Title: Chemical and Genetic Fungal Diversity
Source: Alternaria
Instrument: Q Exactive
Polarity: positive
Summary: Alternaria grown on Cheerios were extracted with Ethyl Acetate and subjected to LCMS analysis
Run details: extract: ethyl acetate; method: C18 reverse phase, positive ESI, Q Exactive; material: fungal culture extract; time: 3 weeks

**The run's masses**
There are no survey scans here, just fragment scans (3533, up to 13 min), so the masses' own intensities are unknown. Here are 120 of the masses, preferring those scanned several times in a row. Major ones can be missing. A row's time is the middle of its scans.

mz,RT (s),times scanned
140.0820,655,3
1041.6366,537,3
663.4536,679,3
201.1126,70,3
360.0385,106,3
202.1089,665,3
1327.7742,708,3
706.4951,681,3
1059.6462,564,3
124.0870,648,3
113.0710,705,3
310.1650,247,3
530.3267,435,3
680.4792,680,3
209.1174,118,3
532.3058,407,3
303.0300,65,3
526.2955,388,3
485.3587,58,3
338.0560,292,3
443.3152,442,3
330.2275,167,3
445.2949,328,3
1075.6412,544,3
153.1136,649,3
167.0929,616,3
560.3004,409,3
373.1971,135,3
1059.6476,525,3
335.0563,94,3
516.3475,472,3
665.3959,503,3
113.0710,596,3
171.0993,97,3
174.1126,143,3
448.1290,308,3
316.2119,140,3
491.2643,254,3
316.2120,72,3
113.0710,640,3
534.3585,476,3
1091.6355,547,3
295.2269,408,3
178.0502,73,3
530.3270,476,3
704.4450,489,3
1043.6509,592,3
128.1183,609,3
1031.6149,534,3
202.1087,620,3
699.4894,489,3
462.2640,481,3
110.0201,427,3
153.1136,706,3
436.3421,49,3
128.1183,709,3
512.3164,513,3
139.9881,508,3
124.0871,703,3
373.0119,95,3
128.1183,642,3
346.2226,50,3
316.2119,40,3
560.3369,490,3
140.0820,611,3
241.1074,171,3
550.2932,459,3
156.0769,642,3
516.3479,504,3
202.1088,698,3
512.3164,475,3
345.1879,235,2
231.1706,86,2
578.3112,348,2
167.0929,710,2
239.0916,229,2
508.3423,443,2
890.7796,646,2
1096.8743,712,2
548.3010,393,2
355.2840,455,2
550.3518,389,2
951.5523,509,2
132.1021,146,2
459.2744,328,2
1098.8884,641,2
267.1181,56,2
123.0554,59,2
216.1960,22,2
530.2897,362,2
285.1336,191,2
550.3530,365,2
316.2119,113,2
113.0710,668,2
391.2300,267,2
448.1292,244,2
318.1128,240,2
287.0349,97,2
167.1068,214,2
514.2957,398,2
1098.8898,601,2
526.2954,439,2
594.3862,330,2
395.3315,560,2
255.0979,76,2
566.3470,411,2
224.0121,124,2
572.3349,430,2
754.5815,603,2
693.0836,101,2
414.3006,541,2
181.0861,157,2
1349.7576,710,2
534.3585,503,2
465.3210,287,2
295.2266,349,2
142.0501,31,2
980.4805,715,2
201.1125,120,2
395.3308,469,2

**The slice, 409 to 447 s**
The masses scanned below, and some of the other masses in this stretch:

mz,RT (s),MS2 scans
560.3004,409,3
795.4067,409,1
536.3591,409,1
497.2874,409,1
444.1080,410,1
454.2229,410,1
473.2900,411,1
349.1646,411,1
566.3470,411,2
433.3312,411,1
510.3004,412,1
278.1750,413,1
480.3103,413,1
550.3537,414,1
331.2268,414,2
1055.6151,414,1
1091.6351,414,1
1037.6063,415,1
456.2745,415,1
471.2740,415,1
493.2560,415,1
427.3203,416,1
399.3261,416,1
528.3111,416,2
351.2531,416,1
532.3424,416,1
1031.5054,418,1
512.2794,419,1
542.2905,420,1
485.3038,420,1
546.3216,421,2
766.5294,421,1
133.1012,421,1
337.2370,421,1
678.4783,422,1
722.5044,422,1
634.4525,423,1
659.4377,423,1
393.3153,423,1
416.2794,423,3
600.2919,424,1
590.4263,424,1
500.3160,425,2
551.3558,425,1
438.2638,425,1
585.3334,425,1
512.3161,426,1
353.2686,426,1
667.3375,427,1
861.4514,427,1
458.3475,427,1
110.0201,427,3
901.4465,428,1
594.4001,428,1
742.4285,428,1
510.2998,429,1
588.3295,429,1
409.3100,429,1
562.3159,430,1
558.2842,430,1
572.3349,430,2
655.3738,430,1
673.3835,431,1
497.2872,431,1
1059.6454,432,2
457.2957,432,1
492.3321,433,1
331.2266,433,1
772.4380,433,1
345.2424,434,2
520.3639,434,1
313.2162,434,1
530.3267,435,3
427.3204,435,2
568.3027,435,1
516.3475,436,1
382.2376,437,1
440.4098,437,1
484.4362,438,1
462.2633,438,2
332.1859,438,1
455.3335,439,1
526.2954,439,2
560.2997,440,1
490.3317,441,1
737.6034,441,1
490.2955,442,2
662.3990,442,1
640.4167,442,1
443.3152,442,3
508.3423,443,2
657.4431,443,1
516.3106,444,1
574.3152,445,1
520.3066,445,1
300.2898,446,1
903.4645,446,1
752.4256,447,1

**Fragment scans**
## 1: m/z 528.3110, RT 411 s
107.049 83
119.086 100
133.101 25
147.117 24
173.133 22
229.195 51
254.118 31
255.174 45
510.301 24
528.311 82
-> Ion formula C34H42NO4+; adduct and structure open. Confidence 0.99.
Possible structures for C34H41NO4 [M+H]+ (probability): CC1=CC2(C)C3C(=O)C45C(=O)NC(O)(Cc6ccc(cc6)OC6C7C(C)CC(C)CC7C1C63)C4CC=C(C)C25 8%; Phomapyrrolidone B, CC1=CC2(C)C(=C(C)C3C4CC(C)CC(C)C4C4Oc5ccc(cc5)CC5C(O)=NC(=O)C5C(=O)C2C43)C1C 6%; CC1=CC2(C)C(=C(C)C3C4CC(C)CC(C)C4C4Oc5ccc(cc5)CC5(O)C=C(C(=O)C2C43)C(O)=N5)C1C 5%; other 81%
Peak assignments: 528.311: precursor; 510.301: C34H40NO3+; 255.174: C18H23O+; 254.118: C16H16NO2+; 229.195: C17H25+; 173.133: C13H17+; 147.117: C11H15+; 133.101: C10H13+; 119.086: C9H11+; 107.049: C7H7O+

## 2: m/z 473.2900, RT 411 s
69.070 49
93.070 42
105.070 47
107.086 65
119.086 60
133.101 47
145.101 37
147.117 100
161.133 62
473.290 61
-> Ion formula C28H41O6+; adduct and structure open. Confidence 0.96.
Peak assignments: 473.290: precursor; 161.133: C12H17+; 147.117: C11H15+; 145.101: C11H13+; 133.101: C10H13+; 119.086: C9H11+; 107.086: C8H11+; 105.070: C8H9+; 93.070: C7H9+; 69.070: C5H9+

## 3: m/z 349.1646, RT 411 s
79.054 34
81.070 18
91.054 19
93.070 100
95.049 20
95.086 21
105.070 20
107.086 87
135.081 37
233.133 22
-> Likely formula C19H24O6 ([M+H]+, ion C19H25O6+). Confidence 0.84.
Possible structures for C19H24O6 [M+H]+ (probability): Abyssomicin I, CC1CCC(=O)C2=C3OC4(C)C(C)CC3(OC2=O)C(C=CC1O)C4O 8%; C=C(C)C1CC=C2C(=O)OC(CC3(C)CC(=O)C(CC(=O)C1)O3)C2O 8%; C=C(C)C1CCC23OC2C(CC2(C)CC(=O)C(CC(=O)C1)O2)OC3=O 5%; Abybetaomicin H, CC1CC(C)C(=O)C2=C3OC4C(C)CC3(OC2=O)C(CCC1=O)C4O 3%; other 76%
Peak assignments: 233.133: C18H17+; 135.081: C9H11O+; 107.086: C8H11+; 105.070: C8H9+; 95.086: C7H11+; 95.049: C6H7O+; 93.070: C7H9+; 91.054: C7H7+; 81.070: C6H9+; 79.054: C6H7+

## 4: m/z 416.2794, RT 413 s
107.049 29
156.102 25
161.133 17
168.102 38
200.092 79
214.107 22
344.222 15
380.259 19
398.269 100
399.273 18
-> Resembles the [M+H]+ spectrum of a known compound (CCC(C)c1c(O)c(C(=O)C2C3C(C)CC(C)CC3C=CC2C2(C)OC2C)c(O)n1C, m/z 430.2952); the precursor differs by -CH2. That gives C25H37NO4 ([M+H]+). Reads as one CH2 fewer (demethylated form or lower homolog). The formula is firmer than the structure.
Peak assignments: 398.269: C25H36NO3+; 380.259: C25H34NO2+; 344.222: C21H30NO3+; 214.107: C10H16NO4+; 200.092: C9H14NO4+; 168.102: C9H14NO2+; 161.133: C12H17+; 156.102: C8H14NO2+

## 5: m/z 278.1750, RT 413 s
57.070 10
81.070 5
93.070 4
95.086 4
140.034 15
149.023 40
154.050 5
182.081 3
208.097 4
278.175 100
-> Likely formula C16H23NO3 ([M+H]+, ion C16H24NO3+). Confidence 0.98.
Peak assignments: 278.175: precursor; 208.097: C11H14NO3+; 182.081: C9H12NO3+; 154.050: C7H8NO3+; 149.023: C8H5O3+; 140.034: C6H6NO3+; 95.086: C7H11+; 93.070: C7H9+; 81.070: C6H9+; 57.070: C4H9+

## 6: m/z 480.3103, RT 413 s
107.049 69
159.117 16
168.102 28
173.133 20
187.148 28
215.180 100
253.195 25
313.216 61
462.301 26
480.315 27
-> Ion formula C30H42NO4+; adduct and structure open. Confidence 0.99.
Peak assignments: 480.315: precursor; 462.301: C30H40NO3+; 313.216: C21H29O2+; 253.195: C19H25+; 215.180: C16H23+; 187.148: C14H19+; 173.133: C13H17+; 168.102: C9H14NO2+; 159.117: C12H15+; 107.049: C7H7O+

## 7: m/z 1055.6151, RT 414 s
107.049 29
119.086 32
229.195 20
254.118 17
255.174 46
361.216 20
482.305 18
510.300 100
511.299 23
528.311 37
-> Ion formula C68H83N2O8+; adduct and structure open. Another ion of the same compound would help confirm this. Confidence 0.94.
Peak assignments: 511.299: C38H39O+; 510.300: C34H40NO3+; 482.305: C33H40NO2+; 361.216: C25H29O2+; 255.174: C18H23O+; 254.118: C16H16NO2+; 229.195: C17H25+; 119.086: C9H11+; 107.049: C7H7O+

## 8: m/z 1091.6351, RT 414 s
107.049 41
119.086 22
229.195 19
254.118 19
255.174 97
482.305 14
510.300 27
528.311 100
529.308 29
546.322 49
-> By mass alone: 119.086 C9H11+, 107.049 C7H7O+.

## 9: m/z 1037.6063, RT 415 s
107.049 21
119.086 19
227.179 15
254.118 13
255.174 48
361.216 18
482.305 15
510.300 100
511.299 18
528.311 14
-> By mass alone: 119.086 C9H11+, 107.049 C7H7O+.

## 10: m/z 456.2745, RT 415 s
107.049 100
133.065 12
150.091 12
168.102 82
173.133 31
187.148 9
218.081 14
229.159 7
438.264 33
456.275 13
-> Ion formula C27H38NO5+; adduct and structure open. Confidence 0.98.
Peak assignments: 456.275: precursor; 438.264: C27H36NO4+; 229.159: C16H21O+; 218.081: C12H12NO3+; 187.148: C14H19+; 173.133: C13H17+; 168.102: C9H14NO2+; 150.091: C9H12NO+; 133.065: C9H9O+; 107.049: C7H7O+

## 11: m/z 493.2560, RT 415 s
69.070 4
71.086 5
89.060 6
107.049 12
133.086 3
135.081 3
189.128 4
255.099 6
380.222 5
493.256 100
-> Tentative composition C28H38NaO6+. Confidence 0.61.
Peak assignments: 493.256: precursor; 255.099: C14H16NaO3+; 189.128: C13H17O+; 135.081: C9H11O+; 107.049: C7H7O+; 71.086: C5H11+; 69.070: C5H9+

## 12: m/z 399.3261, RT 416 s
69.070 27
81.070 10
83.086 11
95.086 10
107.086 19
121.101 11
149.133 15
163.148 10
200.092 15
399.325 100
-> Ion formula C27H43O2+; adduct and structure open. Confidence 1.00.
Peak assignments: 399.325: precursor; 163.148: C12H19+; 149.133: C11H17+; 107.086: C8H11+; 95.086: C7H11+; 83.086: C6H11+; 81.070: C6H9+; 69.070: C5H9+

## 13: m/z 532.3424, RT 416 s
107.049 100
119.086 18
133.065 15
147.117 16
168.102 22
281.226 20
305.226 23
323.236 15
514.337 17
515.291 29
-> Formula candidates: C34H46NO4+, score 0.69. Under C34H46NO4+: assigned product ions: 323.236 C23H31O+, 305.226 C23H29+, 281.226 C21H29+, 168.102 C9H14NO2+, 147.117 C11H15+, 133.065 C9H9O+, 119.086 C9H11+, 107.049 C7H7O+.

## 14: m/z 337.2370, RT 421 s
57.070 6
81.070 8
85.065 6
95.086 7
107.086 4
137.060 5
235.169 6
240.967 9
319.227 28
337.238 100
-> Ion formula C20H33O4+; adduct and structure open. Confidence 0.99.
Peak assignments: 337.238: precursor; 319.227: C20H31O3+; 235.169: C15H23O2+; 137.060: C8H9O2+; 107.086: C8H11+; 95.086: C7H11+; 85.065: C5H9O+; 81.070: C6H9+; 57.070: C4H9+

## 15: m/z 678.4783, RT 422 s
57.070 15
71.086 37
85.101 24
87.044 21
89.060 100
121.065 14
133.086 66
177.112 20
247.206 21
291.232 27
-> Ion formula C35H68NO11+; adduct and structure open. Confidence 0.99. Likely class: Phenol ethers.
Peak assignments: 291.232: C19H31O2+; 247.206: C17H27O+; 177.112: C8H17O4+; 133.086: C6H13O3+; 121.065: C8H9O+; 89.060: C4H9O2+; 87.044: C4H7O2+; 85.101: C6H13+; 71.086: C5H11+; 57.070: C4H9+

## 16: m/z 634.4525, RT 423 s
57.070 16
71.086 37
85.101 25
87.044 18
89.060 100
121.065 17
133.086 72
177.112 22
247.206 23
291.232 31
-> [M+NH4]+, C33H60O10, C(COCCOCCOCCOCCOCCOCCO)OCCOCCOc1ccc(CCCCCCCCC)cc1, Nonoxynol-9 [level 2].
Peak assignments: 291.232: C19H31O2+; 247.206: C17H27O+; 177.112: C8H17O4+; 133.086: C6H13O3+; 121.065: C8H9O+; 89.060: C4H9O2+; 87.044: C4H7O2+; 85.101: C6H13+; 71.086: C5H11+; 57.070: C4H9+

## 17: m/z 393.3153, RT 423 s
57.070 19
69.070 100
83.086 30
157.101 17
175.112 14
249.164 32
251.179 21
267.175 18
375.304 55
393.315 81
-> Ion formula C28H41O+; adduct and structure open. Confidence 0.97.
Peak assignments: 393.315: precursor; 375.304: C28H39+; 267.175: C19H23O+; 251.179: C19H23+; 249.164: C19H21+; 175.112: C12H15O+; 157.101: C12H13+; 83.086: C6H11+; 69.070: C5H9+; 57.070: C4H9+

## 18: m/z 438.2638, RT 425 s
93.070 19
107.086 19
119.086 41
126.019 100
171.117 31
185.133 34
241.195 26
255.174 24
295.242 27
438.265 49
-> Tentative composition C27H36NO4+. Confidence 0.79.
Peak assignments: 438.265: precursor; 295.242: C22H31+; 255.174: C18H23O+; 241.195: C18H25+; 185.133: C14H17+; 171.117: C13H15+; 126.019: C5H4NO3+; 119.086: C9H11+; 107.086: C8H11+; 93.070: C7H9+

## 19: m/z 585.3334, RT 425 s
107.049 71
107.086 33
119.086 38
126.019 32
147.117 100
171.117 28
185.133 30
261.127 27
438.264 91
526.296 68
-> Tentative composition C36H45N2O5+. Another ion of the same compound would help confirm this. Confidence 0.84.
Peak assignments: 526.296: C34H40NO4+; 438.264: C27H36NO4+; 261.127: C19H17O+; 185.133: C14H17+; 171.117: C13H15+; 147.117: C11H15+; 126.019: C5H4NO3+; 119.086: C9H11+; 107.086: C8H11+; 107.049: C7H7O+

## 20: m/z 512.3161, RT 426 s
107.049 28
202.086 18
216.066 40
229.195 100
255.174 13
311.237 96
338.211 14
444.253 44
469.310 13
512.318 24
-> Ion formula C34H42NO3+; adduct and structure open. Confidence 0.97.
Peak assignments: 512.318: precursor; 469.310: C33H41O2+; 444.253: C29H34NO3+; 338.211: C22H28NO2+; 311.237: C22H31O+; 255.174: C18H23O+; 229.195: C17H25+; 216.066: C12H10NO3+; 202.086: C12H12NO2+; 107.049: C7H7O+

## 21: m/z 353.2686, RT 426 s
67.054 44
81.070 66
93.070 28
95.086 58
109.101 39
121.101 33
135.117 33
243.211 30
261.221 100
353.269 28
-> Lipid MG 18:3 (C21H36O4, [M+H]+); chains and positions are not fixed. Confidence 0.93.
Peak assignments: 353.269: precursor; 261.221: C18H29O+; 243.211: C18H27+; 135.117: C10H15+; 109.101: C8H13+; 95.086: C7H11+; 93.070: C7H9+; 81.070: C6H9+; 67.054: C5H7+

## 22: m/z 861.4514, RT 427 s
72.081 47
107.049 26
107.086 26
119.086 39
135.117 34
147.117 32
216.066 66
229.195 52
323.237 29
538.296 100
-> By mass alone: 147.117 C11H15+, 135.117 C10H15+, 119.086 C9H11+, 107.086 C8H11+, 107.049 C7H7O+, 72.081 C4H10N+.

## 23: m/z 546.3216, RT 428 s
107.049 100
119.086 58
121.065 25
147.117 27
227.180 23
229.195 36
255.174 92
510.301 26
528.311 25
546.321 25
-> Ion formula C34H44NO5+; adduct and structure open. Confidence 0.99.
Peak assignments: 546.321: precursor; 528.311: C34H42NO4+; 510.301: C34H40NO3+; 255.174: C18H23O+; 229.195: C17H25+; 227.180: C17H23+; 147.117: C11H15+; 121.065: C8H9O+; 119.086: C9H11+; 107.049: C7H7O+

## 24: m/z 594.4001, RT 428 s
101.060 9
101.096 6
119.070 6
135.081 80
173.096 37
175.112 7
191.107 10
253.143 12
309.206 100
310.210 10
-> Likely formula C33H52O8 ([M+NH4]+, ion C33H56NO8+). Confidence 0.99. Likely class: Benzene and substituted derivatives.
Possible structures for C33H52O8 [M+NH4]+ (probability): CCCCOCCOCC(O)COc1ccc(C(C)(C)c2ccc(OCC(O)COCCOCCCC)cc2)cc1 (in silico) 21%; other 79%
Peak assignments: 309.206: C18H29O4+; 253.143: C14H21O4+; 191.107: C12H15O2+; 175.112: C12H15O+; 173.096: C12H13O+; 135.081: C9H11O+; 119.070: C5H11O3+; 101.096: C6H13O+; 101.060: C5H9O2+

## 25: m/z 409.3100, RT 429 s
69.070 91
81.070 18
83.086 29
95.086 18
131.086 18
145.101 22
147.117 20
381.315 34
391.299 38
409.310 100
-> Tentative composition C28H41O2+. Confidence 0.81.
Peak assignments: 409.310: precursor; 391.299: C28H39O+; 381.315: C27H41O+; 147.117: C11H15+; 145.101: C11H13+; 131.086: C10H11+; 95.086: C7H11+; 83.086: C6H11+; 81.070: C6H9+; 69.070: C5H9+

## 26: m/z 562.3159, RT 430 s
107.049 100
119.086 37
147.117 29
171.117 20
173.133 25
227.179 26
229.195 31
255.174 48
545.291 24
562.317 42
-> Tentative composition C34H44NO6+. Confidence 0.60.
Peak assignments: 562.317: precursor; 545.291: C34H41O6+; 255.174: C18H23O+; 229.195: C17H25+; 227.179: C17H23+; 173.133: C13H17+; 171.117: C13H15+; 147.117: C11H15+; 119.086: C9H11+; 107.049: C7H7O+

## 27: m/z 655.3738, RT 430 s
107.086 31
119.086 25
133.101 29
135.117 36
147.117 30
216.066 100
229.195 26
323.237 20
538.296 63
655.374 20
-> By mass alone: 147.117 C11H15+, 135.117 C10H15+, 133.101 C10H13+, 119.086 C9H11+, 107.086 C8H11+. Formula candidates: C40H51N2O6+, score 0.22.

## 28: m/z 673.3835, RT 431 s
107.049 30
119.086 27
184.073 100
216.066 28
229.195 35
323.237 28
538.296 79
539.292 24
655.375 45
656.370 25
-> Neutral losses: H2O to 655.375. By mass alone: 119.086 C9H11+, 107.049 C7H7O+. Formula candidates: C40H53N2O7+, score 0.14.

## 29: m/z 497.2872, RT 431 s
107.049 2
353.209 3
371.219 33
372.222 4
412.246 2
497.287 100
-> Likely formula C28H42O6 ([M+Na]+, ion C28H42NaO6+). Confidence 0.96.
Peak assignments: 497.287: precursor; 371.219: C21H32NaO4+; 353.209: C21H30NaO3+; 107.049: C7H7O+

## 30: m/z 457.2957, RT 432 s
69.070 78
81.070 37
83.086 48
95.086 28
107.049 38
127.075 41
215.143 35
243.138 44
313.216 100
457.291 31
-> Likely formula C28H40O5 ([M+H]+, ion C28H41O5+). Confidence 0.78. Likely class: Prenol lipids.
Peak assignments: 457.291: precursor; 313.216: C21H29O2+; 243.138: C16H19O2+; 215.143: C15H19O+; 127.075: C7H11O2+; 107.049: C7H7O+; 95.086: C7H11+; 83.086: C6H11+; 81.070: C6H9+; 69.070: C5H9+

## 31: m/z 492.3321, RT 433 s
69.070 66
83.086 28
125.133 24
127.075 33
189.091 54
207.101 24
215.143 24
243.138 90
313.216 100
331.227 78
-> Elutes with scan 29, and the two masses fit one molecule, C28H42O6, as [M+Na]+ there and [M+NH4]+ here. So this ion is probably C28H46NO6+.
Peak assignments: 331.227: C21H31O3+; 313.216: C21H29O2+; 243.138: C16H19O2+; 215.143: C15H19O+; 207.101: C12H15O3+; 189.091: C12H13O2+; 127.075: C7H11O2+; 125.133: C9H17+; 83.086: C6H11+; 69.070: C5H9+

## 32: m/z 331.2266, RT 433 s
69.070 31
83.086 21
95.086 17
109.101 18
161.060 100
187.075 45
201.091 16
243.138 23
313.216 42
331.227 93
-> Ion formula C21H31O3+; adduct and structure open. Confidence 1.00.
Peak assignments: 331.227: precursor; 313.216: C21H29O2+; 243.138: C16H19O2+; 201.091: C13H13O2+; 187.075: C12H11O2+; 161.060: C10H9O2+; 109.101: C8H13+; 95.086: C7H11+; 83.086: C6H11+; 69.070: C5H9+

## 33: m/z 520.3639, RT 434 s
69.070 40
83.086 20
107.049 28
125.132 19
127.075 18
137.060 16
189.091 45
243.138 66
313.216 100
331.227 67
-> Tentative composition C30H50NO6+. A better scan would help confirm this. Confidence 0.79.
Peak assignments: 331.227: C21H31O3+; 313.216: C21H29O2+; 243.138: C16H19O2+; 189.091: C12H13O2+; 137.060: C8H9O2+; 127.075: C7H11O2+; 125.132: C9H17+; 107.049: C7H7O+; 83.086: C6H11+; 69.070: C5H9+

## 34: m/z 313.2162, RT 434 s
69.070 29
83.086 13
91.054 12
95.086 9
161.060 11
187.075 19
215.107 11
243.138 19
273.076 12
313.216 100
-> Ion formula C21H29O2+; adduct and structure open. Confidence 0.99.
Peak assignments: 313.216: precursor; 243.138: C16H19O2+; 215.107: C14H15O2+; 187.075: C12H11O2+; 161.060: C10H9O2+; 95.086: C7H11+; 91.054: C7H7+; 83.086: C6H11+; 69.070: C5H9+

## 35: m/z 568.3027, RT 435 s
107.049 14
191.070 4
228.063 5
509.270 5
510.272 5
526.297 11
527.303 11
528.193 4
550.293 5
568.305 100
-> Formula only (level 4): C29H38FN7O4, [M+H]+.
Peak assignments: 568.305: precursor; 550.293: C29H37FN7O3+; 527.303: C27H38FN7O3+•; 191.070: C11H11O3+; 107.049: C7H7O+

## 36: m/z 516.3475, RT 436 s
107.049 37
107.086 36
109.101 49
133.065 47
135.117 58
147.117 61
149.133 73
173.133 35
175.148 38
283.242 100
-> Formula candidates: C34H46NO3+, score 0.89. Under C34H46NO3+: fragment formulas: 283.242 C21H31+, 175.148 C13H19+, 173.133 C13H17+, 149.133 C11H17+, 147.117 C11H15+, 135.117 C10H15+, 133.065 C9H9O+, 109.101 C8H13+, 107.086 C8H11+, 107.049 C7H7O+.

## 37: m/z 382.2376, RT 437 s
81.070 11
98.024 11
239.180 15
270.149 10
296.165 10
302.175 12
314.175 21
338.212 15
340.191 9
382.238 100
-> Ion formula C24H32NO3+; adduct and structure open. Confidence 1.00.
Peak assignments: 382.238: precursor; 340.191: C21H26NO3+; 338.212: C22H28NO2+; 314.175: C19H24NO3+; 302.175: C18H24NO3+; 296.165: C19H22NO2+; 270.149: C17H20NO2+; 239.180: C18H23+; 98.024: C4H4NO2+; 81.070: C6H9+

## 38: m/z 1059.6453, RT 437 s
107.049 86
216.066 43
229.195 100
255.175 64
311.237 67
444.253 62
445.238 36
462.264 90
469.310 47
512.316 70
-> Tentative composition C68H87N2O8+. Another ion of the same compound would help confirm this. Confidence 0.89.
Peak assignments: 512.316: C34H42NO3+; 469.310: C33H41O2+; 462.264: C29H36NO4+; 445.238: C29H33O4+; 444.253: C29H34NO3+; 311.237: C22H31O+; 255.175: C18H23O+; 229.195: C17H25+; 216.066: C12H10NO3+; 107.049: C7H7O+

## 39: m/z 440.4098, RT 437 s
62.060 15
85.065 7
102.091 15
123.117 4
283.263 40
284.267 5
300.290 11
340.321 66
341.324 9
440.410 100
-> Likely formula C27H53NO3 ([M+H]+, ion C27H54NO3+). Confidence 0.98.
Possible structures for C27H53NO3 [M+H]+ (probability): CCCCCCCCCCCCCCCC(=O)OCCN1C(C)(C)CC(O)CC1(C)C (in silico) 20%; other 80%
Peak assignments: 440.410: precursor; 340.321: C21H42NO2+; 300.290: C18H38NO2+; 283.263: C18H35O2+; 123.117: C9H15+; 102.091: C5H12NO+; 85.065: C5H9O+; 62.060: C2H8NO+

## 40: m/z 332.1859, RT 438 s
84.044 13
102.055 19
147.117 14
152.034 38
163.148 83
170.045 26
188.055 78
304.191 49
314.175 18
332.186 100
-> Ion formula C19H26NO4+; adduct and structure open. Confidence 1.00.
Peak assignments: 332.186: precursor; 314.175: C19H24NO3+; 304.191: C18H26NO3+; 170.045: C7H8NO4+; 163.148: C12H19+; 152.034: C7H6NO3+; 147.117: C11H15+; 102.055: C4H8NO2+; 84.044: C4H6NO+

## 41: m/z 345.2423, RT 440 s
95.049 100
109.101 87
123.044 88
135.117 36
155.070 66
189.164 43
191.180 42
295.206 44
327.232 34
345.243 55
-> Ion formula C22H33O3+; adduct and structure open. Confidence 1.00. Likely class: Prenol lipids.
Peak assignments: 345.243: precursor; 327.232: C22H31O2+; 295.206: C21H27O+; 191.180: C14H23+; 189.164: C14H21+; 155.070: C8H11O3+; 135.117: C10H15+; 123.044: C7H7O2+; 109.101: C8H13+; 95.049: C6H7O+

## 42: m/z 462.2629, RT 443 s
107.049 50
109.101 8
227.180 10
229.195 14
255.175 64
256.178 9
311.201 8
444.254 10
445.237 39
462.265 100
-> Likely formula C29H35NO4 ([M+H]+, ion C29H36NO4+). Confidence 0.91.
Possible structures for C29H35NO4 [M+H]+ (probability): Xenoacremone H, C=CC1C=CC2C3CC(C)CC(C)C3C3Oc4ccc(cc4)CC4(O)CC(C(=O)N4)C(=O)C1C23 27%; C=CC1C=CC2C3C(Oc4ccc(cc4)CC4(O)CC(C(=O)N4)C(=O)C13)C1CCC(C)CC21C 7%; Hirsutellone E, CC=CC1C=CC2C3CC(C)CCC3C3Oc4ccc(cc4)CC4(O)CC(C(=O)N4)C(=O)C1C23 6%; other 60%
Peak assignments: 462.265: precursor; 445.237: C29H33O4+; 444.254: C29H34NO3+; 311.201: C21H27O2+; 255.175: C18H23O+; 229.195: C17H25+; 227.180: C17H23+; 109.101: C8H13+; 107.049: C7H7O+

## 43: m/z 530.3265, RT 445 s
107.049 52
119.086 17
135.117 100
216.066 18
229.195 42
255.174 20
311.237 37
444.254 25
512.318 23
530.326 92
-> Ion formula C34H44NO4+; adduct and structure open. Confidence 0.99.
Peak assignments: 530.326: precursor; 512.318: C34H42NO3+; 444.254: C29H34NO3+; 311.237: C22H31O+; 255.174: C18H23O+; 229.195: C17H25+; 216.066: C12H10NO3+; 135.117: C10H15+; 119.086: C9H11+; 107.049: C7H7O+

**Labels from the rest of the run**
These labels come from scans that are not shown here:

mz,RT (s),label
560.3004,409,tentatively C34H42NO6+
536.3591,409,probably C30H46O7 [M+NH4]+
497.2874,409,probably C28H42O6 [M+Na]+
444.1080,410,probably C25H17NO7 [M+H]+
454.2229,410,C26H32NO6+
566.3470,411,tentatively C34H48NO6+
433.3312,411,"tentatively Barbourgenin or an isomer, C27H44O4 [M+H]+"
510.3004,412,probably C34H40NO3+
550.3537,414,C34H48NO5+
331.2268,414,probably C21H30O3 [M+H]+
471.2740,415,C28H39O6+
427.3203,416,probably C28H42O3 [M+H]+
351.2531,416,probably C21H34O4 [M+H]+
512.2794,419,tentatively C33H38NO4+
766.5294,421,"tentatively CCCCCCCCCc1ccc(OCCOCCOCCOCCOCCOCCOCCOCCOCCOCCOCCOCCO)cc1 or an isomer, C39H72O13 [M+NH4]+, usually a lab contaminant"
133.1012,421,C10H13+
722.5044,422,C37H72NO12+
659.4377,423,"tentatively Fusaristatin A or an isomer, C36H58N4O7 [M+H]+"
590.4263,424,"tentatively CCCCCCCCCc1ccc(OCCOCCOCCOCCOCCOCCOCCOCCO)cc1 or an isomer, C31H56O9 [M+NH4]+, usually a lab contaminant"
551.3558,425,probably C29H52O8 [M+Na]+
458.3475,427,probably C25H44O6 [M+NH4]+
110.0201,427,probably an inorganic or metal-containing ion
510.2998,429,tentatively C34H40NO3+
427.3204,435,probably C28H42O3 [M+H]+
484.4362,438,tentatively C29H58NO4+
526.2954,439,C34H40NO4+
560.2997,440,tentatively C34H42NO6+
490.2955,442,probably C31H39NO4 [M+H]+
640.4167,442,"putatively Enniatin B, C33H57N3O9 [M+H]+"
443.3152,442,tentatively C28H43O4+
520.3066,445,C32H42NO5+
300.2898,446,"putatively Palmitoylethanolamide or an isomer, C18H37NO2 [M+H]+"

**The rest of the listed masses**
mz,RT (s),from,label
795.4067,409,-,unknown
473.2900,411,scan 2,C28H41O6+
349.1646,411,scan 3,probably C19H24O6 [M+H]+
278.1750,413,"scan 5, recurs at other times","probably C16H23NO3 [M+H]+ (perhaps background, or a peak's tail)"
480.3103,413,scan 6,C30H42NO4+
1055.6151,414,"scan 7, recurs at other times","probably C68H83N2O8+ (perhaps background, or a peak's tail)"
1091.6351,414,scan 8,unknown
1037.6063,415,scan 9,unknown
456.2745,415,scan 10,C27H38NO5+
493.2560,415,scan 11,tentatively C28H38NaO6+
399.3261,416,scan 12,C27H43O2+
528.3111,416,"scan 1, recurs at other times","C34H42NO4+ (perhaps background, or a peak's tail)"
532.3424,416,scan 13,unknown
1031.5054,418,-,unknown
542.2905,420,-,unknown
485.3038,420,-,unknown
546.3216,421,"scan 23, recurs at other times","C34H44NO5+ (perhaps background, or a peak's tail)"
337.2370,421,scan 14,C20H33O4+
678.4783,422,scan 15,C35H68NO11+
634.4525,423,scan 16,"putatively Nonoxynol-9, C33H60O10 [M+NH4]+, usually a lab contaminant"
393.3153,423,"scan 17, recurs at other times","C28H41O+ (perhaps background, or a peak's tail)"
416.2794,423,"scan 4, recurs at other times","probably C25H37NO4 [M+H]+ (perhaps background, or a peak's tail)"
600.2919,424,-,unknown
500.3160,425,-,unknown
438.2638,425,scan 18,tentatively C27H36NO4+
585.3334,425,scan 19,tentatively C36H45N2O5+
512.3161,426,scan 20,C34H42NO3+
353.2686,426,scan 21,"MG 18:3, C21H36O4 [M+H]+"
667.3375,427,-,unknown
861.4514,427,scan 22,unknown
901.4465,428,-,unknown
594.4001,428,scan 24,probably C33H52O8 [M+NH4]+
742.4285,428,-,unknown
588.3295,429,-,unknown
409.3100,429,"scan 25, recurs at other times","tentatively C28H41O2+ (perhaps background, or a peak's tail)"
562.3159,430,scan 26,tentatively C34H44NO6+
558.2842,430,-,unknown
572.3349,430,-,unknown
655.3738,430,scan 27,unknown
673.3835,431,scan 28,unknown
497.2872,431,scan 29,probably C28H42O6 [M+Na]+
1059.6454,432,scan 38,tentatively C68H87N2O8+
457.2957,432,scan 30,probably C28H40O5 [M+H]+
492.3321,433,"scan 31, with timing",probably [M+NH4]+ of the molecule that gives 497.2872 (C28H42O6)
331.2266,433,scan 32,C21H31O3+
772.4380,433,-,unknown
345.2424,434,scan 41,C22H33O3+
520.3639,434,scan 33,tentatively C30H50NO6+
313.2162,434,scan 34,C21H29O2+
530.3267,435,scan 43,C34H44NO4+
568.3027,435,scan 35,probably C29H38FN7O4 [M+H]+
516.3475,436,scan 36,unknown
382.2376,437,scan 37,C24H32NO3+
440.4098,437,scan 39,probably C27H53NO3 [M+H]+
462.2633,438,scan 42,probably C29H35NO4 [M+H]+
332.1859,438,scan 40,C19H26NO4+
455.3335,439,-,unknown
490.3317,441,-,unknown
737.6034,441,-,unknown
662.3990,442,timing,probably [M+Na]+ of the molecule that gives 640.4167 (putatively Enniatin B)
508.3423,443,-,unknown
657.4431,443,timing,probably [M+NH4]+ of the molecule that gives 640.4167 (putatively Enniatin B)
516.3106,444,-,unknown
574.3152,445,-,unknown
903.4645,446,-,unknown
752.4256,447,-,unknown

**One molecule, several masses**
- At 431 s, 2 masses probably come from one molecule, C28H42O6: 497.2872 [M+Na]+ and 492.3321 [M+NH4]+.
- At 442 s, 3 masses probably come from one molecule, putatively Enniatin B (C33H57N3O9): 640.4167 [M+H]+, 662.3990 [M+Na]+ and 657.4431 [M+NH4]+.